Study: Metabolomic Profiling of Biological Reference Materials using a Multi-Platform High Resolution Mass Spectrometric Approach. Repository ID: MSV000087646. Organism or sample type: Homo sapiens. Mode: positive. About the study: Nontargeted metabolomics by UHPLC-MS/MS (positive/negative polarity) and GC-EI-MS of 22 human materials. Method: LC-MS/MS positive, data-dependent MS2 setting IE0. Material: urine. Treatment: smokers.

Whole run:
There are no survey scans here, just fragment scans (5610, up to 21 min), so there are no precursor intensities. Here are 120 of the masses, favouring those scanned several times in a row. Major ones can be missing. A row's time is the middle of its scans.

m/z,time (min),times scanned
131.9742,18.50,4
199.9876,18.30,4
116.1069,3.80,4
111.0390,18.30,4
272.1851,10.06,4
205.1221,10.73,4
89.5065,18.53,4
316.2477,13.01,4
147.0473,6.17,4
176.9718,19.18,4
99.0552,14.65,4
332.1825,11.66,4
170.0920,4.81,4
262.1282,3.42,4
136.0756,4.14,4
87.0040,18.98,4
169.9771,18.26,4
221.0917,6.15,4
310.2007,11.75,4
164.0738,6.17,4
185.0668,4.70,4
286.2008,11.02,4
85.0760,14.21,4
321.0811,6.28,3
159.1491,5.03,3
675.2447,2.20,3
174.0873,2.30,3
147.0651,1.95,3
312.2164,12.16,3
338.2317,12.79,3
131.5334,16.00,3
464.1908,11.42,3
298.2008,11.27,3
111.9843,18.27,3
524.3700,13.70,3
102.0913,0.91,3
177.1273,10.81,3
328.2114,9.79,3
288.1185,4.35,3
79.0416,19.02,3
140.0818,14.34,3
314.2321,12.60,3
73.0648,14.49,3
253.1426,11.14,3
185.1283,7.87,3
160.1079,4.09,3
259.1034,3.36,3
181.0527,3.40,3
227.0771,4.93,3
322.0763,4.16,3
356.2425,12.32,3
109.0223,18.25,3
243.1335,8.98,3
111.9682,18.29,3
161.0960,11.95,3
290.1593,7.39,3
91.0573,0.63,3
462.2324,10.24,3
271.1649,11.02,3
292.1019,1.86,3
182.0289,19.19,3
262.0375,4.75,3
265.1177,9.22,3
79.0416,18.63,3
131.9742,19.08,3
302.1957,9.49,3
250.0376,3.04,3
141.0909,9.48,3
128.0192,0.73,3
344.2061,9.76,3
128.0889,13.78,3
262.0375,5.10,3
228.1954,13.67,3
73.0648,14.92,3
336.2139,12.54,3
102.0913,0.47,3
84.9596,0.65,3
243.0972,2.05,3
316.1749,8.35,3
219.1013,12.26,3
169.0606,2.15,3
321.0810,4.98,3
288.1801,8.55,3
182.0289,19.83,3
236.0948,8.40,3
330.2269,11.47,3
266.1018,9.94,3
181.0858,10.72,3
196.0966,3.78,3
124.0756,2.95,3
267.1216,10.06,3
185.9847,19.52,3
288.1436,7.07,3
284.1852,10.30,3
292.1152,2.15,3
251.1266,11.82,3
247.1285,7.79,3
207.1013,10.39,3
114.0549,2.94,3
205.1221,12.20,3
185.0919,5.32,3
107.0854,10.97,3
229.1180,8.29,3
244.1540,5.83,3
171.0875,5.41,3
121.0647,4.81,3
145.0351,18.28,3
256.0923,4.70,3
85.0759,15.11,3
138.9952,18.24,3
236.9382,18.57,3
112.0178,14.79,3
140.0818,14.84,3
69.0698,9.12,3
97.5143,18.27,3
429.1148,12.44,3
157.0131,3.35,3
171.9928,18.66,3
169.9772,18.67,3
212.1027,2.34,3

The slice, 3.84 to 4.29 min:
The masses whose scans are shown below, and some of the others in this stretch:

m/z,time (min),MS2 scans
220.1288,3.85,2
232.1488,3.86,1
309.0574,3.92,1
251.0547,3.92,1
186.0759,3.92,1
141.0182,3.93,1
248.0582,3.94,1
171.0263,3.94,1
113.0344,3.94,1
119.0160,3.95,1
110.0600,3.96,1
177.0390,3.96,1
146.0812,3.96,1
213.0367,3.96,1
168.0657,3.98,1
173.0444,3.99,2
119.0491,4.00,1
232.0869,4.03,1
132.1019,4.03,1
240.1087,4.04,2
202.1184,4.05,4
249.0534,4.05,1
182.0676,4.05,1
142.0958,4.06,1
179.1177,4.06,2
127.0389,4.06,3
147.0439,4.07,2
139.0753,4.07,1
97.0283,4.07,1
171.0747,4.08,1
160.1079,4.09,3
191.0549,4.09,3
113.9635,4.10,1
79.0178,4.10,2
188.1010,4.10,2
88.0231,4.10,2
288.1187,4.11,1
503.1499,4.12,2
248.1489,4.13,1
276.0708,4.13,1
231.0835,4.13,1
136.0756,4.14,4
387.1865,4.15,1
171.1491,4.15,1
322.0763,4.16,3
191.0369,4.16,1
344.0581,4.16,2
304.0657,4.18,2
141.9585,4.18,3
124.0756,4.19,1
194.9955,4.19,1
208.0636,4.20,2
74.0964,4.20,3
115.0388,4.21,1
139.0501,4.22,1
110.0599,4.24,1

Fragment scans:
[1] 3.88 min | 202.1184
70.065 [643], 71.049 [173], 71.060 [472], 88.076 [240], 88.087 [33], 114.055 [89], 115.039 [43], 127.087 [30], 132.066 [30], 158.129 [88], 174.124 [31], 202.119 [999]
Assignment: [M+H]+ of C8H15N3O3. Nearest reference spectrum 2-Oxo-5-(3,3-dimethylguanidine-1-yl)pentanoic acid, C(=N)(NCCCC(=O)C(=O)O)N(C)C; the fit is partial, so an isomer is as likely.
Fragment ions: 70.065 = C4H8N+ | 71.060 = C3H7N2+ | 88.087 = C3H10N3+ | 114.055 = C5H8NO2+ loss of C3H8N2O | 115.039 = C5H7O3+ loss of C3H9N3 | 158.129 = C7H16N3O+ loss of CO2 | 174.124 = C7H16N3O2+ loss of CO | 202.119 = C8H16N3O3+ precursor

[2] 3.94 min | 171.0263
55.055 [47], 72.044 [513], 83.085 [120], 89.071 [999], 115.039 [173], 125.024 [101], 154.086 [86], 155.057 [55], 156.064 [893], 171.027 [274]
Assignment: Ion formula C5H8NaO5+; adduct and structure open. Another ion of the same compound would help confirm this.

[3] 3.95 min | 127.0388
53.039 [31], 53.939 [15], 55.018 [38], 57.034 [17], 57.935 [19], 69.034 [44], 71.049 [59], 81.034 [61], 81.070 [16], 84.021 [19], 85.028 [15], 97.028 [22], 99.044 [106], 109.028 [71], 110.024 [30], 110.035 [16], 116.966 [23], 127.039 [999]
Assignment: Ion formula C6H7O3+; adduct and structure open. (p = 1.00).
Fragment ions: 53.039 = C4H5+ loss of C2H2O3 | 55.018 = C3H3O+ loss of C3H4O2 | 57.034 = C3H5O+ loss of C3H2O2 | 69.034 = C4H5O+ loss of C2H2O2 | 71.049 = C4H7O+ loss of C2O2 | 81.034 = C5H5O+ loss of CH2O2 | 85.028 = C4H5O2+ loss of C2H2O | 97.028 = C5H5O2+ loss of CH2O | 99.044 = C5H7O2+ loss of CO | 109.028 = C6H5O2+ loss of H2O | 127.039 = C6H7O3+ precursor

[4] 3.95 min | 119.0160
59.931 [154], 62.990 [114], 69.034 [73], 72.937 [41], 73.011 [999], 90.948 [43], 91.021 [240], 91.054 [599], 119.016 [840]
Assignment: Tentative composition C4H7O2S+. (p = 0.64).
Fragment ions: 62.990 = CH3OS+ loss of C3H4O | 69.034 = C4H5O+ loss of H2OS | 73.011 = C3H5S+ loss of CH2O2 | 91.021 = C3H7OS+ loss of CO | 119.016 = C4H7O2S+ precursor

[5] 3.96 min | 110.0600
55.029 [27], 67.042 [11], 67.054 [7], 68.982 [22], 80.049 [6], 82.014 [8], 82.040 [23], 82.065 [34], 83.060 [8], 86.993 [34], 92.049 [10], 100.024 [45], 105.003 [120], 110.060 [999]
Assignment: Ion formula C6H8NO+; adduct and structure open.

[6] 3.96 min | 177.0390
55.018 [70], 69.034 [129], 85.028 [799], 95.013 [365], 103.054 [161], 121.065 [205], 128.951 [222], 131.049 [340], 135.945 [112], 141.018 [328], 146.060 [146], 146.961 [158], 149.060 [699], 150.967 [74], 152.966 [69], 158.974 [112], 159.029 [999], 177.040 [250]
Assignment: C6H9O6+; most likely C6H8O6 as [M+H]+. No structure assigned. (p = 0.90).
Fragment ions: 55.018 = C3H3O+ | 69.034 = C4H5O+ | 85.028 = C4H5O2+ loss of C2H4O4 | 95.013 = C5H3O2+ | 141.018 = C6H5O4+ loss of 2 H2O | 159.029 = C6H7O5+ loss of H2O | 177.040 = C6H9O6+ precursor
Possible structures for C6H8O6 [M+H]+ (probability): Ascorbic acid, O=C1OC(C(O)CO)C(O)=C1O (0.23) | 4,5-dehydro-glucuronic acid, O=C(O)C1=CC(O)C(O)C(O)O1 (0.06) | not listed (0.71)

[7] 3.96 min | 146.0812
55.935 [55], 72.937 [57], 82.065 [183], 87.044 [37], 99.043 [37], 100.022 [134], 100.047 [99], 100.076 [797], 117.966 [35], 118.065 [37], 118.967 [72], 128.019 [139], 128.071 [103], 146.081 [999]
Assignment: C6H12NO3+; most likely C6H11NO3 as [M+H]+. No structure assigned. (p = 0.97). Likely class: Carboxylic acids and derivatives.
Fragment ions: 82.065 = C5H8N+ loss of CH2O2 + H2O | 87.044 = C4H7O2+ loss of C2H5NO | 99.043 = C5H7O2+ loss of CH5NO | 100.076 = C5H10NO+ loss of CH2O2 | 128.071 = C6H10NO2+ loss of H2O | 146.081 = C6H12NO3+ precursor
Possible structures for C6H11NO3 [M+H]+ (probability): O=C(O)C1CCC(O)CN1 (0.07) | O=C(O)C1CC(O)CCN1 (0.05) | not listed (0.88)

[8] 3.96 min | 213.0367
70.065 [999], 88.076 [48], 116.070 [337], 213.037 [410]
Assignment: No formula scored well. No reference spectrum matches.

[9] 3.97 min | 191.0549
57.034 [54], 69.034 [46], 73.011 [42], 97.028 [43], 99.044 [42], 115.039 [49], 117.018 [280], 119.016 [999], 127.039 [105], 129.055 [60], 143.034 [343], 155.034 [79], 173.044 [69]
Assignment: Ion formula C7H11O6+; adduct and structure open. Much of the strong signal is not assigned to this ion.

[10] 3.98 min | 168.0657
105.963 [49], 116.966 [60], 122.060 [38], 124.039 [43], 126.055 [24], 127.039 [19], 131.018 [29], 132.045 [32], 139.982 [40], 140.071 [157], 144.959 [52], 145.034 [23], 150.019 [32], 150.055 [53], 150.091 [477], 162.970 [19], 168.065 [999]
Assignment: Ion formula C8H10NO3+; adduct and structure open.

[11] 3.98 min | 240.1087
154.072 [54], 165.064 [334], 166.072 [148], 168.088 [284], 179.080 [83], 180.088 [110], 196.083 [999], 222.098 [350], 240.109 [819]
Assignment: Putatively Dihydrobiopterin (C9H13N5O3, [M+H]+): CC(O)C(O)C1=Nc2c([nH]c(N)nc2=O)NC1.
Fragment ions: 154.072 = C5H8N5O+ loss of C4H6O2 | 165.064 = C6H7N5O+• | 166.072 = C6H8N5O+ from *C1=Nc2c([nH]c(N)nc2=O)NC1 | 168.088 = C6H10N5O+ loss of C3H4O2 | 180.088 = C7H10N5O+ loss of C2H4O2 | 196.083 = C7H10N5O2+ loss of C2H4O | 222.098 = C9H12N5O2+ loss of H2O | 240.109 = C9H14N5O3+ precursor

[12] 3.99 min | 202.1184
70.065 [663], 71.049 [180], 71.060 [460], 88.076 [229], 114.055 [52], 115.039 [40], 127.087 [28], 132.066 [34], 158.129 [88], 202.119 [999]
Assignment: Level 3: C8H15N3O3 | [M+H]+ | 2-Oxo-5-(3,3-dimethylguanidine-1-yl)pentanoic acid or isomer | CN(C)C(=N)NCCCC(=O)C(=O)O.
Fragment ions: 70.065 = C4H8N+ | 71.060 = C3H7N2+ | 114.055 = C5H8NO2+ loss of C3H8N2O | 115.039 = C5H7O3+ loss of C3H9N3 | 158.129 = C7H16N3O+ loss of CO2 | 202.119 = C8H16N3O3+ precursor

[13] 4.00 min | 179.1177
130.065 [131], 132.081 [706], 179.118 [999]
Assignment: Ion formula C10H15N2O+; adduct and structure open. (p = 1.00).
Fragment ions: 130.065 = C9H8N+ | 132.081 = C9H10N+ loss of CH5NO | 179.118 = C10H15N2O+ precursor

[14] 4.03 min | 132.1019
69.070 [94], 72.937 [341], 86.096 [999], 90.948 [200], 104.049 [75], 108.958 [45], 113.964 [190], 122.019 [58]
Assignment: [M+H]+ of C6H13NO2; a weak lead is Leucine, CC(C)CC(N)C(=O)O or something close to it. (p = 0.65).
Fragment ions: 69.070 = C5H9+ loss of CH5NO2 | 86.096 = C5H12N+ loss of CH2O2

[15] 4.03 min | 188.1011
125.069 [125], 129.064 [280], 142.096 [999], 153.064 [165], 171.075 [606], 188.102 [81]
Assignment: Precursor loses NH3 to 171.075, H2O + NH3 to 153.064, CH2O2 to 142.096. No formula scored well. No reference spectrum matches.

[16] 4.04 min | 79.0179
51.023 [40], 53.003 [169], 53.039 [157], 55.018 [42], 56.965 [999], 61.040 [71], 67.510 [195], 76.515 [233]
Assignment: Ion formula C5H3O+; adduct and structure open. Another ion of the same compound would help confirm this. Much of the strong signal is not assigned to this ion.

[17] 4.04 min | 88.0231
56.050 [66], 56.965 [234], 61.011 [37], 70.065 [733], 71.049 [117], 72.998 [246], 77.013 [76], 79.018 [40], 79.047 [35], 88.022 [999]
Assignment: Small ions: 56.050 C3H6N+. No formula scored well. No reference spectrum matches.

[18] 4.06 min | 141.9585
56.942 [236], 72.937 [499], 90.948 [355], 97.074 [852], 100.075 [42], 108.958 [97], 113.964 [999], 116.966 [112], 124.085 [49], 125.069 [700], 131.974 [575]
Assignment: Reads as inorganic or metal-containing ion. (p = 0.80)

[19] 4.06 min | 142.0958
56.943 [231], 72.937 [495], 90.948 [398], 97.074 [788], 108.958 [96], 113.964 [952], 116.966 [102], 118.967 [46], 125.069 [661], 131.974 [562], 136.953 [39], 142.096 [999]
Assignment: Reads as inorganic or metal-containing ion. (p = 0.80)

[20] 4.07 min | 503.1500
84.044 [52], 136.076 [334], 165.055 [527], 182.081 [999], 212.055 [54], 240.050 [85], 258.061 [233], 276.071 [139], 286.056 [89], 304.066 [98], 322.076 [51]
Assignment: Tentative composition C20H27N2O13+. (p = 0.58).
Fragment ions: 84.044 = C4H6NO+ | 136.076 = C8H10NO+ | 165.055 = C9H9O3+ | 182.081 = C9H12NO3+ | 212.055 = C9H10NO5+ | 240.050 = C10H10NO6+ | 258.061 = C10H12NO7+ | 276.071 = C10H14NO8+ | 286.056 = C11H12NO8+ | 304.066 = C11H14NO9+ | 322.076 = C11H16NO10+
Possible structures for C20H26N2O13 [M+H]+ (probability): O=C(O)CCC(NC(=O)C(O)C(O)C(O)C(O)C(=O)O)C(=O)NC(Cc1ccc(O)cc1)C(=O)O (in silico) (0.13) | not listed (0.87)

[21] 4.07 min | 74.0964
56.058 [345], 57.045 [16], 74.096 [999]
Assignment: Ion formula C4H12N+; adduct and structure open.

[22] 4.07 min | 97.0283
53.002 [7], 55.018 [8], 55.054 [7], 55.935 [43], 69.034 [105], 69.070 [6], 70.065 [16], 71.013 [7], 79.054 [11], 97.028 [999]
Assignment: Precursor loses CO to 69.034. Small ions: 71.013 C3H3O2+, 69.034 C4H5O+, 55.018 C3H3O+. No formula scored well. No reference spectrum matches.

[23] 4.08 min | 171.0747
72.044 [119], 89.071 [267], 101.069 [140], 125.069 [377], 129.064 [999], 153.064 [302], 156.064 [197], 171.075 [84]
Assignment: Precursor loses H2O to 153.064, C2H2O to 129.064, CH2O2 to 125.069. Small ions: 89.071 C3H9N2O+, 72.044 C3H6NO+. No formula scored well. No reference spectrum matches.

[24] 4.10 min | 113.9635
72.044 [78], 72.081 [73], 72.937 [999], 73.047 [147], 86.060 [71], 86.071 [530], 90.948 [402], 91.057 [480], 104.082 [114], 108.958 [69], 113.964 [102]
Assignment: Likely iron adduct ion: FeC2H4NO+. This scan alone may not settle the call. (p = 0.95)

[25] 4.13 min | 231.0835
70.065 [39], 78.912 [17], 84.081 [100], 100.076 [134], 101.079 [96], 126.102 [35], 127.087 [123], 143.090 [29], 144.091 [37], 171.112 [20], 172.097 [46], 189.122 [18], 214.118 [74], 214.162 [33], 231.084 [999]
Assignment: Small ions: 127.087 C6H11N2O+, 100.076 C5H10NO+, 84.081 C5H10N+, 70.065 C4H8N+. Candidate ion formulas, none certain: C6H11N6O4+ 0.12. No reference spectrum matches.

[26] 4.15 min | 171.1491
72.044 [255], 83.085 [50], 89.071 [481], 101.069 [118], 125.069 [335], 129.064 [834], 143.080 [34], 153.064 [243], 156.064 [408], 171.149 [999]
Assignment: Tentative composition C9H19N2O+.

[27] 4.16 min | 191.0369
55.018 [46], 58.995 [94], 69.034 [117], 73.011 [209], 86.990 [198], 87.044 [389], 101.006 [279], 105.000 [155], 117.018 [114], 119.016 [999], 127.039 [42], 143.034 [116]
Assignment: Ion formula C7H11O4S+; adduct and structure open. (p = 0.97).
Fragment ions: 55.018 = C3H3O+ | 58.995 = C2H3S+ | 69.034 = C4H5O+ | 73.011 = C3H5S+ | 86.990 = C3H3OS+ | 87.044 = C4H7O2+ | 101.006 = C4H5OS+ loss of C3H6O3 | 105.000 = C3H5O2S+ loss of C4H6O2 | 117.018 = C4H5O4+ loss of C3H6S | 119.016 = C4H7O2S+ loss of C3H4O2 | 127.039 = C6H7O3+ loss of CH4OS | 143.034 = C6H7O4+ loss of CH4S

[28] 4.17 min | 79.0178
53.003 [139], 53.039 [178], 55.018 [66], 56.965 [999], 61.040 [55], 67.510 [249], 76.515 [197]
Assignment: Ion formula C5H3O+; adduct and structure open. May be an in-source fragment. Much of the strong signal is not assigned to this ion.

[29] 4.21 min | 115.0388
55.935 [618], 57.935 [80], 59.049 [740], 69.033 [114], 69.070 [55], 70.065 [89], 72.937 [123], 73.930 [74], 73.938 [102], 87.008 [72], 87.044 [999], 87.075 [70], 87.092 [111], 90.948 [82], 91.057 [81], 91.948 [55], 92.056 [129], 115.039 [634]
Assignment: C5H7O3+; most likely C5H6O3 as [M+H]+. No structure assigned. (p = 0.93).
Fragment ions: 59.049 = C3H7O+ loss of C2O2 | 69.033 = C4H5O+ loss of CH2O2 | 87.008 = C3H3O3+ loss of C2H4 | 87.044 = C4H7O2+ loss of CO | 115.039 = C5H7O3+ precursor
Possible structures for C5H6O3 [M+H]+ (probability): glutaric anhydride, O=C1CCCC(=O)O1 (0.39) | not listed (0.61)

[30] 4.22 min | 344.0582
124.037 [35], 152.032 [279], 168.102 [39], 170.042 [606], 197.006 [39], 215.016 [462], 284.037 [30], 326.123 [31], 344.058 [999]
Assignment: C11H15NNaO10+; most likely C11H15NO10 as [M+Na]+. No structure assigned. (p = 0.97).
Fragment ions: 124.037 = C4H7NNaO2+ | 152.032 = C5H7NNaO3+ | 170.042 = C5H9NNaO4+ | 197.006 = C6H6NaO6+ | 215.016 = C6H8NaO7+ | 284.037 = C9H11NNaO8+ loss of C2H4O2 | 344.058 = C11H15NNaO10+ precursor
Possible structures for C11H15NO10 [M+Na]+ (probability): O=C(O)CCC(NC(=O)CC(O)(CC(=O)O)C(=O)O)C(=O)O (0.16) | O=C(O)CCC(NC(=O)C(O)(CC(=O)O)CC(=O)O)C(=O)O (0.05) | NC(CCC(=O)OC(CC(=O)O)(CC(=O)O)C(=O)O)C(=O)O (0.05) | NC(CCC(=O)O)C(=O)OC(CC(=O)O)(CC(=O)O)C(=O)O (0.04) | not listed (0.70)

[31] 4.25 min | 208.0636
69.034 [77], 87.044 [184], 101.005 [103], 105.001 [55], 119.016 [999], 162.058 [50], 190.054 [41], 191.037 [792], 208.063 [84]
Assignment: Ion formula C7H14NO4S+; adduct and structure open. (p = 1.00).
Fragment ions: 69.034 = C4H5O+ | 87.044 = C4H7O2+ | 101.005 = C4H5OS+ | 105.001 = C3H5O2S+ | 119.016 = C4H7O2S+ loss of C3H7NO2 | 162.058 = C6H12NO2S+ loss of CH2O2 | 190.054 = C7H12NO3S+ loss of H2O | 191.037 = C7H11O4S+ loss of NH3 | 208.063 = C7H14NO4S+ precursor

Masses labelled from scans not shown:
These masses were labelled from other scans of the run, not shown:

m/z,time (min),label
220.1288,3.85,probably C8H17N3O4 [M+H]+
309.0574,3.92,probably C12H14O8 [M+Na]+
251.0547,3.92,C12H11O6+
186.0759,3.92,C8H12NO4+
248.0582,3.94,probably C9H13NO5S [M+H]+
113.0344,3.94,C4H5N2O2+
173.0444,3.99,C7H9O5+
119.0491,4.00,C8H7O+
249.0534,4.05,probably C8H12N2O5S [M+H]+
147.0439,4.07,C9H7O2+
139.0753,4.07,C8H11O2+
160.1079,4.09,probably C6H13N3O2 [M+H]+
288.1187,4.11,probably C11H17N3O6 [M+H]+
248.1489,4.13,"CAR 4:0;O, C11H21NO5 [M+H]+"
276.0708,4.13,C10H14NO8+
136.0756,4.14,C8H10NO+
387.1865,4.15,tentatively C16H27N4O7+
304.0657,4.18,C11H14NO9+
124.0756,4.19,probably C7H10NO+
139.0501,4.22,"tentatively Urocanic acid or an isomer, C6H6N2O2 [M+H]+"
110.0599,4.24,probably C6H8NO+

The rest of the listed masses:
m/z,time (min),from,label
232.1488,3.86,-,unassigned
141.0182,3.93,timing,probably [M+H-2H2O]+ of the molecule that gives 177.0390 (C6H8O6)
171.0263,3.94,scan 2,probably C5H8NaO5+
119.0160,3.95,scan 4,tentatively C4H7O2S+
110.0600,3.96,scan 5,probably C6H8NO+
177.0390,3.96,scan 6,probably C6H8O6 [M+H]+
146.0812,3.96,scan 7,probably C6H11NO3 [M+H]+
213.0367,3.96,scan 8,unassigned
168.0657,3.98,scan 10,probably C8H10NO3+
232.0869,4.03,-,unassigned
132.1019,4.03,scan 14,"tentatively Leucine or an isomer, C6H13NO2 [M+H]+"
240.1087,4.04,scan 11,"putatively Dihydrobiopterin, C9H13N5O3 [M+H]+"
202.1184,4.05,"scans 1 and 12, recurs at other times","tentatively 2-Oxo-5-(3,3-dimethylguanidine-1-yl)pentanoic acid or an isomer, C8H15N3O3 [M+H]+ (perhaps background, or a peak's tail)"
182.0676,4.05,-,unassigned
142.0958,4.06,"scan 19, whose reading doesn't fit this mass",unassigned
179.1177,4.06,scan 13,C10H15N2O+
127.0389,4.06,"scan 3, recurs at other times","C6H7O3+ (perhaps background, or a peak's tail)"
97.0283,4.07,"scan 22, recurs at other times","unassigned (perhaps background, or a peak's tail)"
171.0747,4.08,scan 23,unassigned
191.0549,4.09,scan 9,probably C7H11O6+ (the spectrum may be mixed)
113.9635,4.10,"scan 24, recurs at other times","probably an iron adduct ion (perhaps background, or a peak's tail)"
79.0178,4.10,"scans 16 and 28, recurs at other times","probably C5H3O+ (the spectrum may be mixed) (perhaps background, or a peak's tail)"
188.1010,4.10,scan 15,unassigned
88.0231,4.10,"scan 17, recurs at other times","unassigned (perhaps background, or a peak's tail)"
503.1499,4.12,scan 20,tentatively C20H27N2O13+
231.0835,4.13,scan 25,unassigned
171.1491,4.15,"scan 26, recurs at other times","tentatively C9H19N2O+ (perhaps background, or a peak's tail)"
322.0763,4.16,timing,probably [M+H]+ of the molecule that gives 344.0581 (C11H15NO10)
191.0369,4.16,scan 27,C7H11O4S+
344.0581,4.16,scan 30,probably C11H15NO10 [M+Na]+
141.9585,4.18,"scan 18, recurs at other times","probably an inorganic or metal-containing ion (perhaps background, or a peak's tail)"
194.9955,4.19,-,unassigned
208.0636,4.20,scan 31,C7H14NO4S+
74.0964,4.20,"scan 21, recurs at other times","probably C4H12N+ (perhaps background, or a peak's tail)"
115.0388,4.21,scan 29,probably C5H6O3 [M+H]+

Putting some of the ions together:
- At 3.96 min, 2 masses probably come from one molecule, C6H8O6: 177.0390 [M+H]+ and 141.0182 [M+H-2H2O]+.
- At 4.16 min, 2 masses probably come from one molecule, C11H15NO10: 344.0581 [M+Na]+ and 322.0763 [M+H]+.